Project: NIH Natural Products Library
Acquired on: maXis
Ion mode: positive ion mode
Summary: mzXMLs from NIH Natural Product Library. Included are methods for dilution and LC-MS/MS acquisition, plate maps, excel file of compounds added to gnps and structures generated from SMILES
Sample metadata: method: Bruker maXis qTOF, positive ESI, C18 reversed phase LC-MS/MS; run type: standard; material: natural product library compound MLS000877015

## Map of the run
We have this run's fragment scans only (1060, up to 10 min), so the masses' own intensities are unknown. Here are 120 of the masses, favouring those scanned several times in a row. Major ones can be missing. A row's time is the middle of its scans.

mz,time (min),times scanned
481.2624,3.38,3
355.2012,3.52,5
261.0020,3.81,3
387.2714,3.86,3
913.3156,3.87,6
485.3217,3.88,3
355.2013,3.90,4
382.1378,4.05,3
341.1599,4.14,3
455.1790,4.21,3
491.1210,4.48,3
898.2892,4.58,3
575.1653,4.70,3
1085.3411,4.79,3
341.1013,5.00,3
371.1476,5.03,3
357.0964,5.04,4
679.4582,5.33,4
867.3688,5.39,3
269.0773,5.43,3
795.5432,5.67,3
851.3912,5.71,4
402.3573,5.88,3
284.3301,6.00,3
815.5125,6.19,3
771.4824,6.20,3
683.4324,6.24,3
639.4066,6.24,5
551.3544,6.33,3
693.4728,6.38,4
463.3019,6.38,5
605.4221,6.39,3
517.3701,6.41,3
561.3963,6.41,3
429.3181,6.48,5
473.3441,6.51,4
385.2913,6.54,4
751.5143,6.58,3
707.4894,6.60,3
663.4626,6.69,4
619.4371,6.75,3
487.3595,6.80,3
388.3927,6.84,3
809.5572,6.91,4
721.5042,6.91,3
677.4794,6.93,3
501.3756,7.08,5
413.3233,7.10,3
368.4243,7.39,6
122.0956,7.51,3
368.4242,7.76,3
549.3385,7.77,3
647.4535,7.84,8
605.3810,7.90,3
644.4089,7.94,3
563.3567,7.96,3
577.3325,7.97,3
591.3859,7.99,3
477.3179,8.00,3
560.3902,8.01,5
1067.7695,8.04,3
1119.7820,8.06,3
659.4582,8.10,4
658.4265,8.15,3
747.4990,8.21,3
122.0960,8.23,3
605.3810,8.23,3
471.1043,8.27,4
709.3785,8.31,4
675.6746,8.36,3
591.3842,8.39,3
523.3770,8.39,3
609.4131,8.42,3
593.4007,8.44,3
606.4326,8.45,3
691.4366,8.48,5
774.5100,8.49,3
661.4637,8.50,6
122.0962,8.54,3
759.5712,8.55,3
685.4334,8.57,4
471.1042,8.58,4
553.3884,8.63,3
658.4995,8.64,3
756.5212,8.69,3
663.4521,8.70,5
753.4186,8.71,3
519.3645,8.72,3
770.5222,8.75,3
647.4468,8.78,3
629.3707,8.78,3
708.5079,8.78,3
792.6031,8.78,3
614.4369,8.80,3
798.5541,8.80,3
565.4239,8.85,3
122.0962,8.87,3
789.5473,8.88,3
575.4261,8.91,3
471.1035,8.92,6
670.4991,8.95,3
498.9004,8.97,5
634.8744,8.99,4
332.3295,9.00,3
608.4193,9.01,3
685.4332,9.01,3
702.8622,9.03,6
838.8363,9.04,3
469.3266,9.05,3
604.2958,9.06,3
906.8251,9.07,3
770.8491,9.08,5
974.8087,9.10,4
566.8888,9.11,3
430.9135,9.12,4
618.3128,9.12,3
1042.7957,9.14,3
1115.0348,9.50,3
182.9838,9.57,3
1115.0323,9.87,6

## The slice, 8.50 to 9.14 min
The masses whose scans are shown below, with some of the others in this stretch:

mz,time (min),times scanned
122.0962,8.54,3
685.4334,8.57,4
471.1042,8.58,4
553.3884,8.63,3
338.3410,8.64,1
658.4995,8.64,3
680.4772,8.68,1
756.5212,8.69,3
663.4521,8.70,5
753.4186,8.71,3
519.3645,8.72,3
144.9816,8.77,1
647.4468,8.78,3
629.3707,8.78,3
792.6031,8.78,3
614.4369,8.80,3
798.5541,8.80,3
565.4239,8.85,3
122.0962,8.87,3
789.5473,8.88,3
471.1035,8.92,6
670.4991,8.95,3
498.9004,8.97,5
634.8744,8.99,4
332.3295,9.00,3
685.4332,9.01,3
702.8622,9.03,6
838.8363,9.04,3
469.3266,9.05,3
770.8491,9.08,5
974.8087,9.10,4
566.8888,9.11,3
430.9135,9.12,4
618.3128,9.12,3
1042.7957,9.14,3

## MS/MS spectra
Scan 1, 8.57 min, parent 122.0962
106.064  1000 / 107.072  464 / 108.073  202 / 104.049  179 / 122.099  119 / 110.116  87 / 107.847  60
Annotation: Likely formula C8H11N ([M+H]+, ion C8H12N+). (p = 0.93).
Possible structures for C8H11N [M+H]+ (probability): 2,4,6-Trimethylpyridine, Cc1cc(C)nc(C)c1, p=0.13; N,N-Dimethylaniline, CN(C)c1ccccc1, p=0.06; none of these, p=0.81
Peak assignments: 106.064 C7H8N+

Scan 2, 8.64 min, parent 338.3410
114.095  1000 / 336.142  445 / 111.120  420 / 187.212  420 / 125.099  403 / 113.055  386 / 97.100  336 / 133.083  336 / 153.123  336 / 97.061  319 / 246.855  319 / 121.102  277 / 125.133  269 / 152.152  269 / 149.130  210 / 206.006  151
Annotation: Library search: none. Formula: undetermined. Fragments with one fitting formula: 125.133 C9H17+, 121.102 C9H13+, 97.100 C7H13+.

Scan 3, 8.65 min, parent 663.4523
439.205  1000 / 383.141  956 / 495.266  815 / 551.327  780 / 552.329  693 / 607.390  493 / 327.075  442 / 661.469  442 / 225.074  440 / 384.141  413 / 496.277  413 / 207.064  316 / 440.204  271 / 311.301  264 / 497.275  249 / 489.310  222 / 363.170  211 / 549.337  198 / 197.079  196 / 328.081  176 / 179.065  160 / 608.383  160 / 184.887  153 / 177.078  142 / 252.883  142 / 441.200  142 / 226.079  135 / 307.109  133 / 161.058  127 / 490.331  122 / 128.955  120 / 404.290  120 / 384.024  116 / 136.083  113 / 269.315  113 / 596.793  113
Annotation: Likely formula C42H63O4P ([M+H]+, ion C42H64O4P+).

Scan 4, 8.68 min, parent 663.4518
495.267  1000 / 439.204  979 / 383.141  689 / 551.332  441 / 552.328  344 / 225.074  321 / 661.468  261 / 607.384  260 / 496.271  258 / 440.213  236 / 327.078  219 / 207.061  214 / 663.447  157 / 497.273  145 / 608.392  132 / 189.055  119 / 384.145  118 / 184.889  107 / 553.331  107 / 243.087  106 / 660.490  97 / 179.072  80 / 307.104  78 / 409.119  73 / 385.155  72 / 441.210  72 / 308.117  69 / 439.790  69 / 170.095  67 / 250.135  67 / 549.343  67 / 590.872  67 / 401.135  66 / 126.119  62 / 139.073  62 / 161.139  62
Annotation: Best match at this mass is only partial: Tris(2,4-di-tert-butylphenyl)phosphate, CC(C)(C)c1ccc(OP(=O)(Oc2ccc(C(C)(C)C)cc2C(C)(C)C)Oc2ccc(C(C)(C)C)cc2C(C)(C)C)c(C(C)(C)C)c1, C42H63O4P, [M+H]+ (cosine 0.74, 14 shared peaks). Formula: undetermined.

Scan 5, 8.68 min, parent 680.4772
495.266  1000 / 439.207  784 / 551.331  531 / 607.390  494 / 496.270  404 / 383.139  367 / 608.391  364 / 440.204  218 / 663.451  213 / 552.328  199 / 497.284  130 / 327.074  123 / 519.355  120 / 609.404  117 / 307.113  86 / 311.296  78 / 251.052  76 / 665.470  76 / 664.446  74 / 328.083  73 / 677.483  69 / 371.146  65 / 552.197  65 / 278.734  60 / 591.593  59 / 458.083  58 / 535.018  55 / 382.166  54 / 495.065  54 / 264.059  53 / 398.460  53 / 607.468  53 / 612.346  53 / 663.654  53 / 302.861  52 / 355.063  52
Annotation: Elutes with scan 3, and the two masses fit one molecule, C42H63O4P, as [M+H]+ there and [M+NH4]+ here. That would make the ion C42H67NO4P+.
Peak assignments: 383.139 C22H24O4P+; 439.207 C26H32O4P+; 440.204 C25H31NO4P+; 495.266 C30H40O4P+; 497.284 C30H42O4P+; 519.355 C31H52O4P+; 551.331 C34H48O4P+; 552.328 C33H47NO4P+; 607.390 C38H56O4P+; 608.391 C37H55NO4P+; 609.404 C38H58O4P+; 663.451 C42H64O4P+; 664.446 C41H63NO4P+

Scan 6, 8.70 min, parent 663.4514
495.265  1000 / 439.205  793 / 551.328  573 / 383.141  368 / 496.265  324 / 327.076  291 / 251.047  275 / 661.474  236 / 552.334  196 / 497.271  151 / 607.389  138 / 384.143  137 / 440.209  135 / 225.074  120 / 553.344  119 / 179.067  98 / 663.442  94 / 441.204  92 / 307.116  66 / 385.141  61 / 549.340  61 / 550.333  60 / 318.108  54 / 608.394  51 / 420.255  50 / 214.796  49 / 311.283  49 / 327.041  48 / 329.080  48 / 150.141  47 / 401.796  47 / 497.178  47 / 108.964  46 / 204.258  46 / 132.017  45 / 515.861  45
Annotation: [M+H]+ of C42H63O4P. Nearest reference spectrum Tris(2,4-di-tert-butylphenyl)phosphate, CC(C)(C)c1ccc(OP(=O)(Oc2ccc(C(C)(C)C)cc2C(C)(C)C)Oc2ccc(C(C)(C)C)cc2C(C)(C)C)c(C(C)(C)C)c1; the fit is partial, so an isomer is as likely. Compound class: Organic acids and derivatives > Organic phosphoric acids and derivatives.
Peak assignments: 327.076 C18H16O4P+; 383.141 C22H24O4P+; 439.205 C26H32O4P+; 495.265 C30H40O4P+; 551.328 C34H48O4P+; 607.389 C38H56O4P+

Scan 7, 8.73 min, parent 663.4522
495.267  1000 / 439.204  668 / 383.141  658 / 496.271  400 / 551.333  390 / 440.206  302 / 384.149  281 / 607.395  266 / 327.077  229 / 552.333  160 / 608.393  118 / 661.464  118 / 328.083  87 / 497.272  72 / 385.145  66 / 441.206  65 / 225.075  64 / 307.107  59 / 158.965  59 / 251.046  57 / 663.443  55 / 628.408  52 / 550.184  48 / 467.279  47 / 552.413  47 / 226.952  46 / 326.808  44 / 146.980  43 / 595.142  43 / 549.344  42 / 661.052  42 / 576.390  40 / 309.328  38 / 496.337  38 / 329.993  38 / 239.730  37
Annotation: Likely Tris(2,4-di-tert-butylphenyl)phosphate, CC(C)(C)c1ccc(OP(=O)(Oc2ccc(C(C)(C)C)cc2C(C)(C)C)Oc2ccc(C(C)(C)C)cc2C(C)(C)C)c(C(C)(C)C)c1 (C42H63O4P, [M+H]+). (p = 0.80). Class: Organic phosphoric acids and derivatives.
Possible structures for C42H63O4P [M+H]+ (probability): Tris(2,4-di-tert-butylphenyl)phosphate, CC(C)(C)c1ccc(OP(=O)(Oc2ccc(C(C)(C)C)cc2C(C)(C)C)Oc2ccc(C(C)(C)C)cc2C(C)(C)C)c(C(C)(C)C)c1, p=0.80; none of these, p=0.20
Peak assignments: 251.046 C12H12O4P+; 307.107 C16H20O4P+; 327.077 C18H16O4P+; 383.141 C22H24O4P+; 439.204 C26H32O4P+; 495.267 C30H40O4P+; 549.344 C35H50O3P+; 551.333 C34H48O4P+; 607.395 C38H56O4P+

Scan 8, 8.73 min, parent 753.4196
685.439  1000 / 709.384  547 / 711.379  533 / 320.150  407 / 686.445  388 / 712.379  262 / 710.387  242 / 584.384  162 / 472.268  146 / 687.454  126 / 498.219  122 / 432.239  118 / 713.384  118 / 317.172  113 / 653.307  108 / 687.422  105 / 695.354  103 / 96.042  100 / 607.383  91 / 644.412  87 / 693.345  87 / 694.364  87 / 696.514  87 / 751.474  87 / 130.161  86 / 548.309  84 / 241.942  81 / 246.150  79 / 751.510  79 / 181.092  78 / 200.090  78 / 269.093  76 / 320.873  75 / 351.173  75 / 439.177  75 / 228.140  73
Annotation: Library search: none. Formula: undetermined. Mass differences fit C3H6 to 711.379. Fragments with one fitting formula: 130.161 C8H20N+.

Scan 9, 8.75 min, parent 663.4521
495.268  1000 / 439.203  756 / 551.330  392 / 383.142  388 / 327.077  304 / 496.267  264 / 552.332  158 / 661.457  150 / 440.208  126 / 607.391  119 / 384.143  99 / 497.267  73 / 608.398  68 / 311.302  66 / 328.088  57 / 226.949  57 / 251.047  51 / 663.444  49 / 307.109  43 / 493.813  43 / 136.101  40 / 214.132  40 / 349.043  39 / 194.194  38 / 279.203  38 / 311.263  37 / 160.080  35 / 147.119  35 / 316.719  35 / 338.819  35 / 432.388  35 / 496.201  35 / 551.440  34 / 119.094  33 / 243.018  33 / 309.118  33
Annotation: C42H63O4P, [M+H]+: Tris(2,4-di-tert-butylphenyl)phosphate or an isomer (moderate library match). c1(C(C)(C)C)cc(C(C)(C)C)ccc1OP(=O)(Oc1ccc(C(C)(C)C)cc1C(C)(C)C)Oc1ccc(C(C)(C)C)cc1C(C)(C)C. (Organic acids and derivatives / Organic phosphoric acids and derivatives).
Peak assignments: 327.077 C18H16O4P+; 383.142 C22H24O4P+; 439.203 C26H32O4P+; 495.268 C30H40O4P+; 551.330 C34H48O4P+; 607.391 C38H56O4P+

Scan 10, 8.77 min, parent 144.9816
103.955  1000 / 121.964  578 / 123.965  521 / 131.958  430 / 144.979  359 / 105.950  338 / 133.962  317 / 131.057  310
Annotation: Reads as inorganic or metal-containing ion. (p = 0.80)

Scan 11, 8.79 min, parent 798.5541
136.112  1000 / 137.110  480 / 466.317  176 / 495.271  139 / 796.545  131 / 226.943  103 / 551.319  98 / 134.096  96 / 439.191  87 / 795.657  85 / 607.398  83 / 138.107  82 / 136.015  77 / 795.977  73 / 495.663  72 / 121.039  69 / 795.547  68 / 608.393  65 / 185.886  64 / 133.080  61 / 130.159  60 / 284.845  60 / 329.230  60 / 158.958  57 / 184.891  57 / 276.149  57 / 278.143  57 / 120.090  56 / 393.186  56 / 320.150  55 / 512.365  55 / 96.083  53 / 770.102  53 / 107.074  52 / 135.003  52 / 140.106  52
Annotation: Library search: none. Formula: undetermined. Fragments with one fitting formula: 130.159 C8H20N+, 96.083 C6H10N+.

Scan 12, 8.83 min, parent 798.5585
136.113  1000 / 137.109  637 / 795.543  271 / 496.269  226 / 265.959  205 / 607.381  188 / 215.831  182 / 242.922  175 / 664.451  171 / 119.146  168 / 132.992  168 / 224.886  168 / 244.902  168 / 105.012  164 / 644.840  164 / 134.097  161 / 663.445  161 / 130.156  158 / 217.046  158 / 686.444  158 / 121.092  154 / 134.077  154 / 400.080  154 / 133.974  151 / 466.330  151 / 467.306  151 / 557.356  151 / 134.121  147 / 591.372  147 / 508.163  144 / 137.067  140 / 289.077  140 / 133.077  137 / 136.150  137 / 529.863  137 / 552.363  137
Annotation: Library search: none. Formula: undetermined. Fragments with one fitting formula: 137.109 C8H13N2+, 136.113 C9H14N+.

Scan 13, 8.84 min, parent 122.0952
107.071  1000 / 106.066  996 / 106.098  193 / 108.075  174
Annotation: [M+H]+ of C8H11N; best candidate, uncertain: N,N-Dimethylaniline, CN(C)c1ccccc1. (p = 0.66).
Possible structures for C8H11N [M+H]+ (probability): N,N-Dimethylaniline, CN(C)c1ccccc1, p=0.66; none of these, p=0.34
Peak assignments: 106.066 C7H8N+

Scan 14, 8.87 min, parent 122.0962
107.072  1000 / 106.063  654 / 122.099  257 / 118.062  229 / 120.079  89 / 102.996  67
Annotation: [M+H]+ of C8H11N; best candidate, uncertain: N,N-Dimethylaniline, CN(C)c1ccccc1. This scan alone may not settle the call. (p = 0.62).
Possible structures for C8H11N [M+H]+ (probability): N,N-Dimethylaniline, CN(C)c1ccccc1, p=0.62; none of these, p=0.38

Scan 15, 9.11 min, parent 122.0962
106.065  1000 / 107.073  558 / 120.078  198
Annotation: [M+H]+ of C8H11N; best candidate, uncertain: N,N-Dimethylaniline, CN(C)c1ccccc1. (p = 0.59).
Possible structures for C8H11N [M+H]+ (probability): N,N-Dimethylaniline, CN(C)c1ccccc1, p=0.59; 2,4,6-Trimethylpyridine, Cc1cc(C)nc(C)c1, p=0.05; none of these, p=0.36
Peak assignments: 106.065 C7H8N+

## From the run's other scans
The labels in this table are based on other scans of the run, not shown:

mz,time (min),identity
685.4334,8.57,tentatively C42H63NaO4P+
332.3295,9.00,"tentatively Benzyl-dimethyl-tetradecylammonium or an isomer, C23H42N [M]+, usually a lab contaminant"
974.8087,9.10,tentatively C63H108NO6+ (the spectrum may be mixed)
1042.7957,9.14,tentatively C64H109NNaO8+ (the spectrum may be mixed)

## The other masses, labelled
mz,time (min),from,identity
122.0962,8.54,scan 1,probably C8H11N [M+H]+
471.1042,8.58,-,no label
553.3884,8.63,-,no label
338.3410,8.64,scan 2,no label
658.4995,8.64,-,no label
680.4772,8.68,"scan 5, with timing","probably [M+NH4]+ of the molecule that gives 663.4521 (likely Tris(2,4-di-tert-butylphenyl)phosphate), usually a lab contaminant"
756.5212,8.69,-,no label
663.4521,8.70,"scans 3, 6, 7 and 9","likely Tris(2,4-di-tert-butylphenyl)phosphate, C42H63O4P [M+H]+, usually a lab contaminant"
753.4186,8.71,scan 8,no label
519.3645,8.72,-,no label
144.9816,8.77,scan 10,probably an inorganic or metal-containing ion
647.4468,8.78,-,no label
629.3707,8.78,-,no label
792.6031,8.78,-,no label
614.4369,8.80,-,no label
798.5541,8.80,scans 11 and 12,no label
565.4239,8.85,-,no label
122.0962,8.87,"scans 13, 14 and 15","tentatively N,N-Dimethylaniline, C8H11N [M+H]+, usually a lab contaminant"
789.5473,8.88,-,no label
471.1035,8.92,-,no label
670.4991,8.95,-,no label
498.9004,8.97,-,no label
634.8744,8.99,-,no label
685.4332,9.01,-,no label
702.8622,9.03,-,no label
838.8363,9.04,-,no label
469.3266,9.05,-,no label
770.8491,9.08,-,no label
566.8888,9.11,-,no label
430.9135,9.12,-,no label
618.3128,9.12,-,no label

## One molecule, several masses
- At 8.70 min, 2 masses probably come from one molecule, likely Tris(2,4-di-tert-butylphenyl)phosphate (C42H63O4P), usually a lab contaminant: 663.4521 [M+H]+ and 680.4772 [M+NH4]+.